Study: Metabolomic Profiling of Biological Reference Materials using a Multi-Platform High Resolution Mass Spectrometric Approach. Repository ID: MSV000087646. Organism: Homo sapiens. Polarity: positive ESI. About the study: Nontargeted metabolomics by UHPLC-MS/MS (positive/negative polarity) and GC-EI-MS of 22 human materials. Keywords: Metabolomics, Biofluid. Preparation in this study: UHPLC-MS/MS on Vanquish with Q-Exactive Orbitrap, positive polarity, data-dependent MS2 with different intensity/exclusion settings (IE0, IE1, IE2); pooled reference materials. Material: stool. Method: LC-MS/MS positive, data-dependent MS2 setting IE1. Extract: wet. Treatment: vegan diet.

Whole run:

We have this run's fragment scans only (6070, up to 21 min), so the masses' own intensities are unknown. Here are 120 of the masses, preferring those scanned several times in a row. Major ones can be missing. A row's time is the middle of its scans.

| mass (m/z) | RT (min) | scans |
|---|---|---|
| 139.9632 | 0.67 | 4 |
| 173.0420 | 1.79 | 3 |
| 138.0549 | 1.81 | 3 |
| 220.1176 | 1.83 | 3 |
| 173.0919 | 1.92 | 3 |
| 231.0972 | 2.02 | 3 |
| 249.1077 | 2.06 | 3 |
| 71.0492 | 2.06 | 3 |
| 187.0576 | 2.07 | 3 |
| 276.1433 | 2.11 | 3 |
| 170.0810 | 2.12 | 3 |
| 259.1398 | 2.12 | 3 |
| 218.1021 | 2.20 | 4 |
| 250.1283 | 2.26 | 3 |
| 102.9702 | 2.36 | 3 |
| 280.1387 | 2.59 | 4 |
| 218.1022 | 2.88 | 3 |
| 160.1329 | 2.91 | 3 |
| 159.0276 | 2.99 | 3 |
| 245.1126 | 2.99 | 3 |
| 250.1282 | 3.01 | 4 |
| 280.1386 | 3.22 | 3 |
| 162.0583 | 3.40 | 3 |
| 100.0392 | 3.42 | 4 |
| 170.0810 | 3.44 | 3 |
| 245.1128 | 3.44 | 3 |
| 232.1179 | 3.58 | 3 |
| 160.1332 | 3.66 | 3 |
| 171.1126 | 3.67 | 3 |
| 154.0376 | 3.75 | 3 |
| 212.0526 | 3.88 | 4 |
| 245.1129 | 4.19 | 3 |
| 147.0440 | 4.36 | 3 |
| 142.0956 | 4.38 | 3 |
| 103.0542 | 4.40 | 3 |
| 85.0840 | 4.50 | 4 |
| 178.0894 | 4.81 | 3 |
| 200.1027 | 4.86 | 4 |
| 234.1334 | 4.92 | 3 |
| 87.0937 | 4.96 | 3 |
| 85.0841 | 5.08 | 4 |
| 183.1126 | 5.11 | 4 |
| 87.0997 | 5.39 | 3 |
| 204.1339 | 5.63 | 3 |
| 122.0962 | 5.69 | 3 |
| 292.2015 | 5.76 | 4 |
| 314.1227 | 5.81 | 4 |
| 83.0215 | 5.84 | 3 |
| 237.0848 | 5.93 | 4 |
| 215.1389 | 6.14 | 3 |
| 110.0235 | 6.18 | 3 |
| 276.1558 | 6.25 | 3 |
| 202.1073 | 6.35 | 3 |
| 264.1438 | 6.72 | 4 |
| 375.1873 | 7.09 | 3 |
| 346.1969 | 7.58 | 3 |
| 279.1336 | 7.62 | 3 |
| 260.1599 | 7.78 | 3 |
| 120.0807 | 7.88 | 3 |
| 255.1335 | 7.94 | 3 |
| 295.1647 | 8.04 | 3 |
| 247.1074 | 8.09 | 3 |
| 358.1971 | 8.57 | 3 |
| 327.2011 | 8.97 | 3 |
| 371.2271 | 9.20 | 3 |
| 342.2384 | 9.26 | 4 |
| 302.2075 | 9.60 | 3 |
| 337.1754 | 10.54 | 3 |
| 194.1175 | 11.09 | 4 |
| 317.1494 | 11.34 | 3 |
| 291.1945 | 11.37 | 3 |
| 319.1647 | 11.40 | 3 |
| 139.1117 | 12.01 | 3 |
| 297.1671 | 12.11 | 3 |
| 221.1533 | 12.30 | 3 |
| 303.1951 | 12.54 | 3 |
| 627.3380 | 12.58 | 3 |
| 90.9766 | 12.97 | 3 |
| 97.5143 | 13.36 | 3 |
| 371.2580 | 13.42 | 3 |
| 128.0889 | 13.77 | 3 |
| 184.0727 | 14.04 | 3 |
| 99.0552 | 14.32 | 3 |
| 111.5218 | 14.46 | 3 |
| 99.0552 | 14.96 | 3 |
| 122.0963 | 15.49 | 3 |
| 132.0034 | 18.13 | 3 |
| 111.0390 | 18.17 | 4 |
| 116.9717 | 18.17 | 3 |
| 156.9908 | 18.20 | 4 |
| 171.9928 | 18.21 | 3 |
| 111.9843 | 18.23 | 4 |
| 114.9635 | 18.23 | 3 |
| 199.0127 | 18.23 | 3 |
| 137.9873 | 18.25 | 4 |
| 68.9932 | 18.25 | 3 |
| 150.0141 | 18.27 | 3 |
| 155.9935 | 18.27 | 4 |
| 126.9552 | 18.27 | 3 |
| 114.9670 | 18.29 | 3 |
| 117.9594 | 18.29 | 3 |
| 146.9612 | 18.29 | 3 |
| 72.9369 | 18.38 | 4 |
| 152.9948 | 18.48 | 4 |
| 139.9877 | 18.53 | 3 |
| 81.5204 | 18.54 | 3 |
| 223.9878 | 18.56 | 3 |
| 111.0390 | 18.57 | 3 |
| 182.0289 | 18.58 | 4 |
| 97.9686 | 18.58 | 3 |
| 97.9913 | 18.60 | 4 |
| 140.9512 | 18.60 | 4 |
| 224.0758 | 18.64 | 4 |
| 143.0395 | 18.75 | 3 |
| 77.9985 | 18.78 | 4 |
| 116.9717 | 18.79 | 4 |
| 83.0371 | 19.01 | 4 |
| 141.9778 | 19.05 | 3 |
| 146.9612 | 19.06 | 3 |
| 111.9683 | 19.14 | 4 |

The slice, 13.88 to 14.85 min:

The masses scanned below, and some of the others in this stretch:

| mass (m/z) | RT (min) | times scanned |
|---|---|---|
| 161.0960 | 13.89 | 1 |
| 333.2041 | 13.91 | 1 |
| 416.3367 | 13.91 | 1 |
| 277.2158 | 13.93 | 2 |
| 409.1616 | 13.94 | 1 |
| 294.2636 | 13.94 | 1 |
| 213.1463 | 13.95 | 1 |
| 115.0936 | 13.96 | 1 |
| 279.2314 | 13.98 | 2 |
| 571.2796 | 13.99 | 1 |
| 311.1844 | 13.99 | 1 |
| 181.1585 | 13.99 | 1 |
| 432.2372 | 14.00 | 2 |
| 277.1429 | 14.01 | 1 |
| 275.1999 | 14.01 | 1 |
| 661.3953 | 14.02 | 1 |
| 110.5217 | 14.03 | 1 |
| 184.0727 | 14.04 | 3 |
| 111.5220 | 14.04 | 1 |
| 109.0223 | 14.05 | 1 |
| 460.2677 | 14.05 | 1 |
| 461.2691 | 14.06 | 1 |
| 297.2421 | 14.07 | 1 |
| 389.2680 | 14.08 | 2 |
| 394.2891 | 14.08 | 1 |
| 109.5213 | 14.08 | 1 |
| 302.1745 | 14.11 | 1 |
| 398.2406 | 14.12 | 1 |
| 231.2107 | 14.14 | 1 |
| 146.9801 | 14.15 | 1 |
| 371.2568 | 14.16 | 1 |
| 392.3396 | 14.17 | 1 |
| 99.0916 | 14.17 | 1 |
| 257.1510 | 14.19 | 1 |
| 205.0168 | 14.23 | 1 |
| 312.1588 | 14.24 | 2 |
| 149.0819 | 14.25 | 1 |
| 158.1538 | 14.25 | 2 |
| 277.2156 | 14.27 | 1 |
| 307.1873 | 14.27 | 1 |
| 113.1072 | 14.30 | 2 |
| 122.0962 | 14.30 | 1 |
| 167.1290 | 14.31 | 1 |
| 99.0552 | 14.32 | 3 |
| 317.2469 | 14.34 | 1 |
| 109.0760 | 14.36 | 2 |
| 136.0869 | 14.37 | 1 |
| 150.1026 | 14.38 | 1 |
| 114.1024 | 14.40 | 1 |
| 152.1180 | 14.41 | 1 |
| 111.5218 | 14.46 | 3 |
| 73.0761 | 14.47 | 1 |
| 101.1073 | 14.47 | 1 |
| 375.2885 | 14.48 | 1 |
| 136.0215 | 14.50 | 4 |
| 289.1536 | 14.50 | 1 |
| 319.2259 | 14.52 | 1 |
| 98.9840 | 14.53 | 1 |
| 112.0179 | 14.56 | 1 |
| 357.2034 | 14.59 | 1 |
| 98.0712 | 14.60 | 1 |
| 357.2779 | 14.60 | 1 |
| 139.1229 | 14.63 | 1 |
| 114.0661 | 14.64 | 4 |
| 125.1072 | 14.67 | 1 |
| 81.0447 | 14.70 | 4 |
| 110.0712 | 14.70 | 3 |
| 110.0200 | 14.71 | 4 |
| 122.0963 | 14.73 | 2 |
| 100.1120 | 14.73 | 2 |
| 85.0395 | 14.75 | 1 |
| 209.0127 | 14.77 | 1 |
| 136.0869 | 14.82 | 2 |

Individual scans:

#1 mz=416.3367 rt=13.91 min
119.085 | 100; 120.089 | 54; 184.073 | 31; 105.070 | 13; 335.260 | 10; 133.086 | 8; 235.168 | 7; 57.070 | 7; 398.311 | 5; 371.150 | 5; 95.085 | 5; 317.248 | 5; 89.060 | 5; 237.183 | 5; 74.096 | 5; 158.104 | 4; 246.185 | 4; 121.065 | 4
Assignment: Low-mass fragments fit 133.086 C6H13O3+, 119.085 C9H11+, 105.070 C8H9+, 95.085 C7H11+, 57.070 C4H9+.

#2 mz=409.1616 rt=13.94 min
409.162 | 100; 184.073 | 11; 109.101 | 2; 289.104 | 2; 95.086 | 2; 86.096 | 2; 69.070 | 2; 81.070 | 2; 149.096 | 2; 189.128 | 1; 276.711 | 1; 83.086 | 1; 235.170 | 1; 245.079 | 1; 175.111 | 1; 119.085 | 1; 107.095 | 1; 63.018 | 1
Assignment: Low-mass fragments fit 109.101 C8H13+, 95.086 C7H11+, 86.096 C5H12N+, 81.070 C6H9+, 69.070 C5H9+.

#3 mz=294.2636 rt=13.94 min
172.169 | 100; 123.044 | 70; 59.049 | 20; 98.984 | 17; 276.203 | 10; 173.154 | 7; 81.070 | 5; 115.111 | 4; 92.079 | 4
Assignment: Low-mass fragments fit 59.049 C3H7O+.

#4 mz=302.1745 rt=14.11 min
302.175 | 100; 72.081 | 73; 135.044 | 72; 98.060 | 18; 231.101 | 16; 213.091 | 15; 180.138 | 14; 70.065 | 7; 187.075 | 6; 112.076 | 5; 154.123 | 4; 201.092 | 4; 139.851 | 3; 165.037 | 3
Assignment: Tentatively Piperamide-C7:1, O=C(CCCCC=Cc1ccc2c(c1)OCO2)N1CCCC1 (C18H23NO3, [M+H]+). Confidence 0.62. Likely class: Benzodioxoles.
Structure candidates for C18H23NO3 [M+H]+, most likely first:
- Piperamide-C7:1, O=C(CCCCC=Cc1ccc2c(c1)OCO2)N1CCCC1: 0.62
- not listed: 0.38

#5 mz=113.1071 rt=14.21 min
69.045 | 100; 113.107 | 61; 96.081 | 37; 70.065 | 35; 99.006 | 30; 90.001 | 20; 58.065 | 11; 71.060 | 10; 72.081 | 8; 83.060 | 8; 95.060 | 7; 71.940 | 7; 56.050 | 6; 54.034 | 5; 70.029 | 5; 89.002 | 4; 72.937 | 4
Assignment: C6H13N2+; most likely C6H12N2 as [M+H]+. No structure assigned. Confidence 0.85.

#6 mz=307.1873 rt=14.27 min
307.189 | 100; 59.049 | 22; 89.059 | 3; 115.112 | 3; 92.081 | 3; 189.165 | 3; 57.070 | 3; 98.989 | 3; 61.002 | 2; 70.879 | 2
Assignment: Best ion formula, uncertain: C16H28NaO4+. Another ion of the same compound would help confirm this. Confidence 0.52.

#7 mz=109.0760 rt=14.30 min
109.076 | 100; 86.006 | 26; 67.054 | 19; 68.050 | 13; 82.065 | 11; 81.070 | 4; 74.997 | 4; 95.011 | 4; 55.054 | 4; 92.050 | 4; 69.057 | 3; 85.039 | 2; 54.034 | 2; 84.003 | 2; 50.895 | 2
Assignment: The ion is C6H9N2+. Confidence 1.00. Likely class: Diazines.

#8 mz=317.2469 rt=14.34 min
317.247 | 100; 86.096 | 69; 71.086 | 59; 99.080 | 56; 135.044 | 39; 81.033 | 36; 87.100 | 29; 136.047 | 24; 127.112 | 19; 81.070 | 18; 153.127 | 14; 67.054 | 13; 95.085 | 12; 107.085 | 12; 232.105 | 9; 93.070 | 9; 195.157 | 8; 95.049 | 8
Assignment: Low-mass fragments fit 127.112 C8H15O+, 99.080 C6H11O+, 86.096 C5H12N+, 81.033 C5H5O+, 71.086 C5H11+.

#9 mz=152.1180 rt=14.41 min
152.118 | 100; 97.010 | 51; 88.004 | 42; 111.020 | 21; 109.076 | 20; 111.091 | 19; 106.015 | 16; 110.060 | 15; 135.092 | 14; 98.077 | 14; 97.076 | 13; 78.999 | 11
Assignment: Best ion formula, uncertain: C8H14N3+. This scan alone may not settle the call.

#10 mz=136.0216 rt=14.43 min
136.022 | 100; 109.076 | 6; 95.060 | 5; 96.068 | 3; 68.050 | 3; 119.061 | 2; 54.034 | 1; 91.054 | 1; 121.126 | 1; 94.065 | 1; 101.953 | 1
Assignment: Best ion formula, uncertain: C7H6NS+.

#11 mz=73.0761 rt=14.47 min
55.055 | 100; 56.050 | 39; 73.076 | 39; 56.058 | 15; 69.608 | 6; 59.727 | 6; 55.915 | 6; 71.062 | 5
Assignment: C3H9N2+; most likely C3H8N2 as [M+H]+. No structure assigned.

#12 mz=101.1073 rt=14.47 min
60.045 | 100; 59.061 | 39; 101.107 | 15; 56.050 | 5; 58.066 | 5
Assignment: Best ion formula, uncertain: C5H13N2+. Much of the strong signal is not assigned to this ion.

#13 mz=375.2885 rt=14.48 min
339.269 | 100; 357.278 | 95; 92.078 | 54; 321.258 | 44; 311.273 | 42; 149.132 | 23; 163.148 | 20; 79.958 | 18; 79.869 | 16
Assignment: C24H39O3+; most likely C24H38O3 as [M+H]+. No structure assigned. Confidence 0.82. Likely class: Steroids and steroid derivatives.
Structure candidates for C24H38O3 [M+H]+, most likely first:
- CC1CCC(=O)OC2CC3C(CCC4CC(O)CCC43C)C3CCC1C23C: 0.06
- CC(CCC=O)C1CCC2C3CCC4CC(O)CCC4(C)C3CC(=O)C12C: 0.05
- CC(CCC(=O)O)C1CCC2C3CCC4CCCCC4(C)C3CC(=O)C12C: 0.05
- not listed: 0.84

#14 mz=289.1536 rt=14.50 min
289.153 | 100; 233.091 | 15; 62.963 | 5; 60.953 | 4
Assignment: Best ion formula, uncertain: C12H27NaO4P+. Confidence 0.89.

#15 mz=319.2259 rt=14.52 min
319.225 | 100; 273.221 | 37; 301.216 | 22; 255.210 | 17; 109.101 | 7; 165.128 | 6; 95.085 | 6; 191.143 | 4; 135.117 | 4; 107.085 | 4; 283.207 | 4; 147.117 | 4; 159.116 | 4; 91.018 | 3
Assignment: C20H31O3+; most likely C20H30O3 as [M+H]+. No structure assigned. This scan alone may not settle the call. Confidence 0.78.
Structure candidates for C20H30O3 [M+H]+, most likely first:
- Steviol, C=C1CC23CCC4C(C)(C(=O)O)CCCC4(C)C2CCC1(O)C3: 0.39
- Isosteviol, CC12CCC3C(CCC4C(C)(C(=O)O)CCCC34C)(CC1=O)C2: 0.24
- CC12CCC3C(CCC4C(C)(C(=O)O)CCCC43C)(C1)C(=O)C2: 0.03
- C=C1CC23CCC4C(C(=O)O)CCCC4(C)C2CCC1(O)CC3: 0.03
- not listed: 0.31

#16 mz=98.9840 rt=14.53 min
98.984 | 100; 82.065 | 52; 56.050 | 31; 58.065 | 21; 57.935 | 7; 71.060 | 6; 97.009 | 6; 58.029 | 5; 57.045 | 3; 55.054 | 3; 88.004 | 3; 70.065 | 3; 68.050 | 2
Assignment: Best ion formula, uncertain: H4O4P+. Possibly formed in the source.

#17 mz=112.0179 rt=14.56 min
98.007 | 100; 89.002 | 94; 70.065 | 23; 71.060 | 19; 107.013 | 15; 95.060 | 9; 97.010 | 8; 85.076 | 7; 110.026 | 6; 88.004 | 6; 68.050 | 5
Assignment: Unknown.

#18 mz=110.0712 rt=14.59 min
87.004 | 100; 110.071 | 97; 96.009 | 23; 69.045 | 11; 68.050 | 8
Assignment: C5H8N3+; most likely C5H7N3 as [M+H]+. No structure assigned. Much of the strong signal is not assigned to this ion.

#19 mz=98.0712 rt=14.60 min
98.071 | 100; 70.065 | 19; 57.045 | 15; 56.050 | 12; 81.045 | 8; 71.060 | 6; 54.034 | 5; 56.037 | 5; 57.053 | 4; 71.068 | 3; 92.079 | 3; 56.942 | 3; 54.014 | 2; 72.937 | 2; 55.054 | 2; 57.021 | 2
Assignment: The ion is C4H8N3+. Confidence 1.00.

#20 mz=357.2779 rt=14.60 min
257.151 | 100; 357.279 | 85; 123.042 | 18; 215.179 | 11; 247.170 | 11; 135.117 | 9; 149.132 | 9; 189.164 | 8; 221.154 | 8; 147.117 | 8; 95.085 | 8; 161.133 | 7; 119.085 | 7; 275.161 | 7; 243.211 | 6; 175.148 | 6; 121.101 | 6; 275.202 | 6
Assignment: Best ion formula, uncertain: C24H37O2+.

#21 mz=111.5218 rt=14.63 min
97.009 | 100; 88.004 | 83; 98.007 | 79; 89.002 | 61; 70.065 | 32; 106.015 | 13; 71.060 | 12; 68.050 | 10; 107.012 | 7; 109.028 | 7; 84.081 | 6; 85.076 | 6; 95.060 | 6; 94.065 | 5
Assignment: No annotation.

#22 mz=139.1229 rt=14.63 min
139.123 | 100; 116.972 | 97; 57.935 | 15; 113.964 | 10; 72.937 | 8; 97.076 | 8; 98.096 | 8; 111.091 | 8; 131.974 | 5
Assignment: The ion is C8H15N2+.

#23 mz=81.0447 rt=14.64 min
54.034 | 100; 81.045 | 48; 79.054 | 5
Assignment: C4H5N2+; most likely C4H4N2 as [M+H]+. No structure assigned. This scan alone may not settle the call. Confidence 0.90.

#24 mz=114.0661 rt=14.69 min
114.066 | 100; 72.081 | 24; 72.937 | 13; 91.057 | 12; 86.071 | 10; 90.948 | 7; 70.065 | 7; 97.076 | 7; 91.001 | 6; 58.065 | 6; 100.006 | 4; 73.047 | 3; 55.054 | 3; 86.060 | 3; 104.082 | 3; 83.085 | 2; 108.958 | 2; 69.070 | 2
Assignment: The ion is C4H8N3O+. This scan alone may not settle the call.

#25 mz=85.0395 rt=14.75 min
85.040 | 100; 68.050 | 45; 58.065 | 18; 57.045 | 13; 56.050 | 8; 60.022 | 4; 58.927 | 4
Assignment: C3H5N2O+; most likely C3H4N2O as [M+H]+. No structure assigned.

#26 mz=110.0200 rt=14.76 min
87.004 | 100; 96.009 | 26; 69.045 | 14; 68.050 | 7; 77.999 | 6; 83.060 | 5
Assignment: Likely inorganic or metal-containing ion. This scan alone may not settle the call. Confidence 0.90.

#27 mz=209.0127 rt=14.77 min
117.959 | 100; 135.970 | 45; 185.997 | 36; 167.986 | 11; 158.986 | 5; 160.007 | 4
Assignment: Likely inorganic or metal-containing ion. Confidence 0.80.

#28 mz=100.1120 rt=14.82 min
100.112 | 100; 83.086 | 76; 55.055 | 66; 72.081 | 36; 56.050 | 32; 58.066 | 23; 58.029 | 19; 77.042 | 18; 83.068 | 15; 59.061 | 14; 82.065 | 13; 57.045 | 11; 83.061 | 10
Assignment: C6H14N+; most likely C6H13N as [M+H]+. No structure assigned. Confidence 0.83.
Structure candidates for C6H13N [M+H]+, most likely first:
- Cyclohexylamine, NC1CCCCC1: 0.12
- 2,2,3,3-tetramethylaziridine, CC1(C)NC1(C)C: 0.04
- not listed: 0.84

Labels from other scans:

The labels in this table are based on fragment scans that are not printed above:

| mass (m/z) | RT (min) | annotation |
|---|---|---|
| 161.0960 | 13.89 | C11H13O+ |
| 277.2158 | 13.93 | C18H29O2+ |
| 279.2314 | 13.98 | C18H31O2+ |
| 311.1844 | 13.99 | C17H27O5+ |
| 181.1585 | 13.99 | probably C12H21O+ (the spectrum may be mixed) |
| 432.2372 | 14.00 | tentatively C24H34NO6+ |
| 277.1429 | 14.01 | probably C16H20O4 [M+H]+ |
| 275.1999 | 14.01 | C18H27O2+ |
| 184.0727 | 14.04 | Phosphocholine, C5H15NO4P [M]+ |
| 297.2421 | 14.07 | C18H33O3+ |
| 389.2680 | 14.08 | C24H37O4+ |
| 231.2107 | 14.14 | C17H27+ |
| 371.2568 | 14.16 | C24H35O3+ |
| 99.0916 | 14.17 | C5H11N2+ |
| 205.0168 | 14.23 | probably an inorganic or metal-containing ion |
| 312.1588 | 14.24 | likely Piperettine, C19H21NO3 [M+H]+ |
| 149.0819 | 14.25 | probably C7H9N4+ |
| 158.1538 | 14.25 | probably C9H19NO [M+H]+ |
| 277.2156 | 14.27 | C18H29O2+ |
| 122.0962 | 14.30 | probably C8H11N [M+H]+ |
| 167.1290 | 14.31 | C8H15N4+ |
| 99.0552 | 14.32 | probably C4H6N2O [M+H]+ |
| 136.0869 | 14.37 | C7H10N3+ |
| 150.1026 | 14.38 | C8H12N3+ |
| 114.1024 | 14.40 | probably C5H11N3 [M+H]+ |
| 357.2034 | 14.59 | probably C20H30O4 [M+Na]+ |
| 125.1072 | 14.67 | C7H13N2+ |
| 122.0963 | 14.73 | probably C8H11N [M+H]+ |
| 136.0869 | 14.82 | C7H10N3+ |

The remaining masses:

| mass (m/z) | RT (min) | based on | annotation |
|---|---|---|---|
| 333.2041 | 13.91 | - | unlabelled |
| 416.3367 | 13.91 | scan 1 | unlabelled |
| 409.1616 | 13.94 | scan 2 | unlabelled |
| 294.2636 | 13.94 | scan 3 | unlabelled |
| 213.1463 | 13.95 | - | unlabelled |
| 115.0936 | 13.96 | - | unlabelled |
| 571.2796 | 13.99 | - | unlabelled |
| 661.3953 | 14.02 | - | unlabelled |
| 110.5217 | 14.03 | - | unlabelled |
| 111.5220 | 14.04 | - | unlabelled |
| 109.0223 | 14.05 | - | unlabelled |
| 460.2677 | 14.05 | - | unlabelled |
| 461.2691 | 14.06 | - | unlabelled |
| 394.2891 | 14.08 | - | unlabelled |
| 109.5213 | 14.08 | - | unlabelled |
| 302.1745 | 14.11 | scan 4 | tentatively Piperamide-C7:1, C18H23NO3 [M+H]+ |
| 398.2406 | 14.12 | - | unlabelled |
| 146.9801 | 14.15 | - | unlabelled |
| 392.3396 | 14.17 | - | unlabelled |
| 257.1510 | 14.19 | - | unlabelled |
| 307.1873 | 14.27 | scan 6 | tentatively C16H28NaO4+ |
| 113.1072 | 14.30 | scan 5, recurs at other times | probably C6H12N2 [M+H]+ (perhaps background, or a peak's tail) |
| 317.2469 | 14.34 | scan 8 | unlabelled |
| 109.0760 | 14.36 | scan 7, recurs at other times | C6H9N2+ (perhaps background, or a peak's tail) |
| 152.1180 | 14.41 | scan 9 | tentatively C8H14N3+ |
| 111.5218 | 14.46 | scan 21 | unlabelled |
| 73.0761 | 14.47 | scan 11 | probably C3H8N2 [M+H]+ |
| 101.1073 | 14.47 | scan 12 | tentatively C5H13N2+ (the spectrum may be mixed) |
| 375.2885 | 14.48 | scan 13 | probably C24H38O3 [M+H]+ |
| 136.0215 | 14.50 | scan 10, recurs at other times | tentatively C7H6NS+ (perhaps background, or a peak's tail) |
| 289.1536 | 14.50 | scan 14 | tentatively C12H27NaO4P+ |
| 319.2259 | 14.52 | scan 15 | probably C20H30O3 [M+H]+ |
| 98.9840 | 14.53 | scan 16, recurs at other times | tentatively H4O4P+ (perhaps background, or a peak's tail) |
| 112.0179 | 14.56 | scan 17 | unlabelled |
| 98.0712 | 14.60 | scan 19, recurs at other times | C4H8N3+ (perhaps background, or a peak's tail) |
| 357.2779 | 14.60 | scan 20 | tentatively C24H37O2+ |
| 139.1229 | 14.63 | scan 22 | probably C8H15N2+ |
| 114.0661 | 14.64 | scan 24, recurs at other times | probably C4H8N3O+ (perhaps background, or a peak's tail) |
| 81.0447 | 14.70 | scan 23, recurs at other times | probably C4H4N2 [M+H]+ (perhaps background, or a peak's tail) |
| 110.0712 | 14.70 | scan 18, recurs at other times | probably C5H7N3 [M+H]+ (the spectrum may be mixed) (perhaps background, or a peak's tail) |
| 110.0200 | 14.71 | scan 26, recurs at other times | probably an inorganic or metal-containing ion (perhaps background, or a peak's tail) |
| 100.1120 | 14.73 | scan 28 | probably C6H13N [M+H]+ |
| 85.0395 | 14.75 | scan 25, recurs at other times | probably C3H4N2O [M+H]+ (perhaps background, or a peak's tail) |
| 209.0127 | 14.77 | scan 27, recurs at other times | probably an inorganic or metal-containing ion (perhaps background, or a peak's tail) |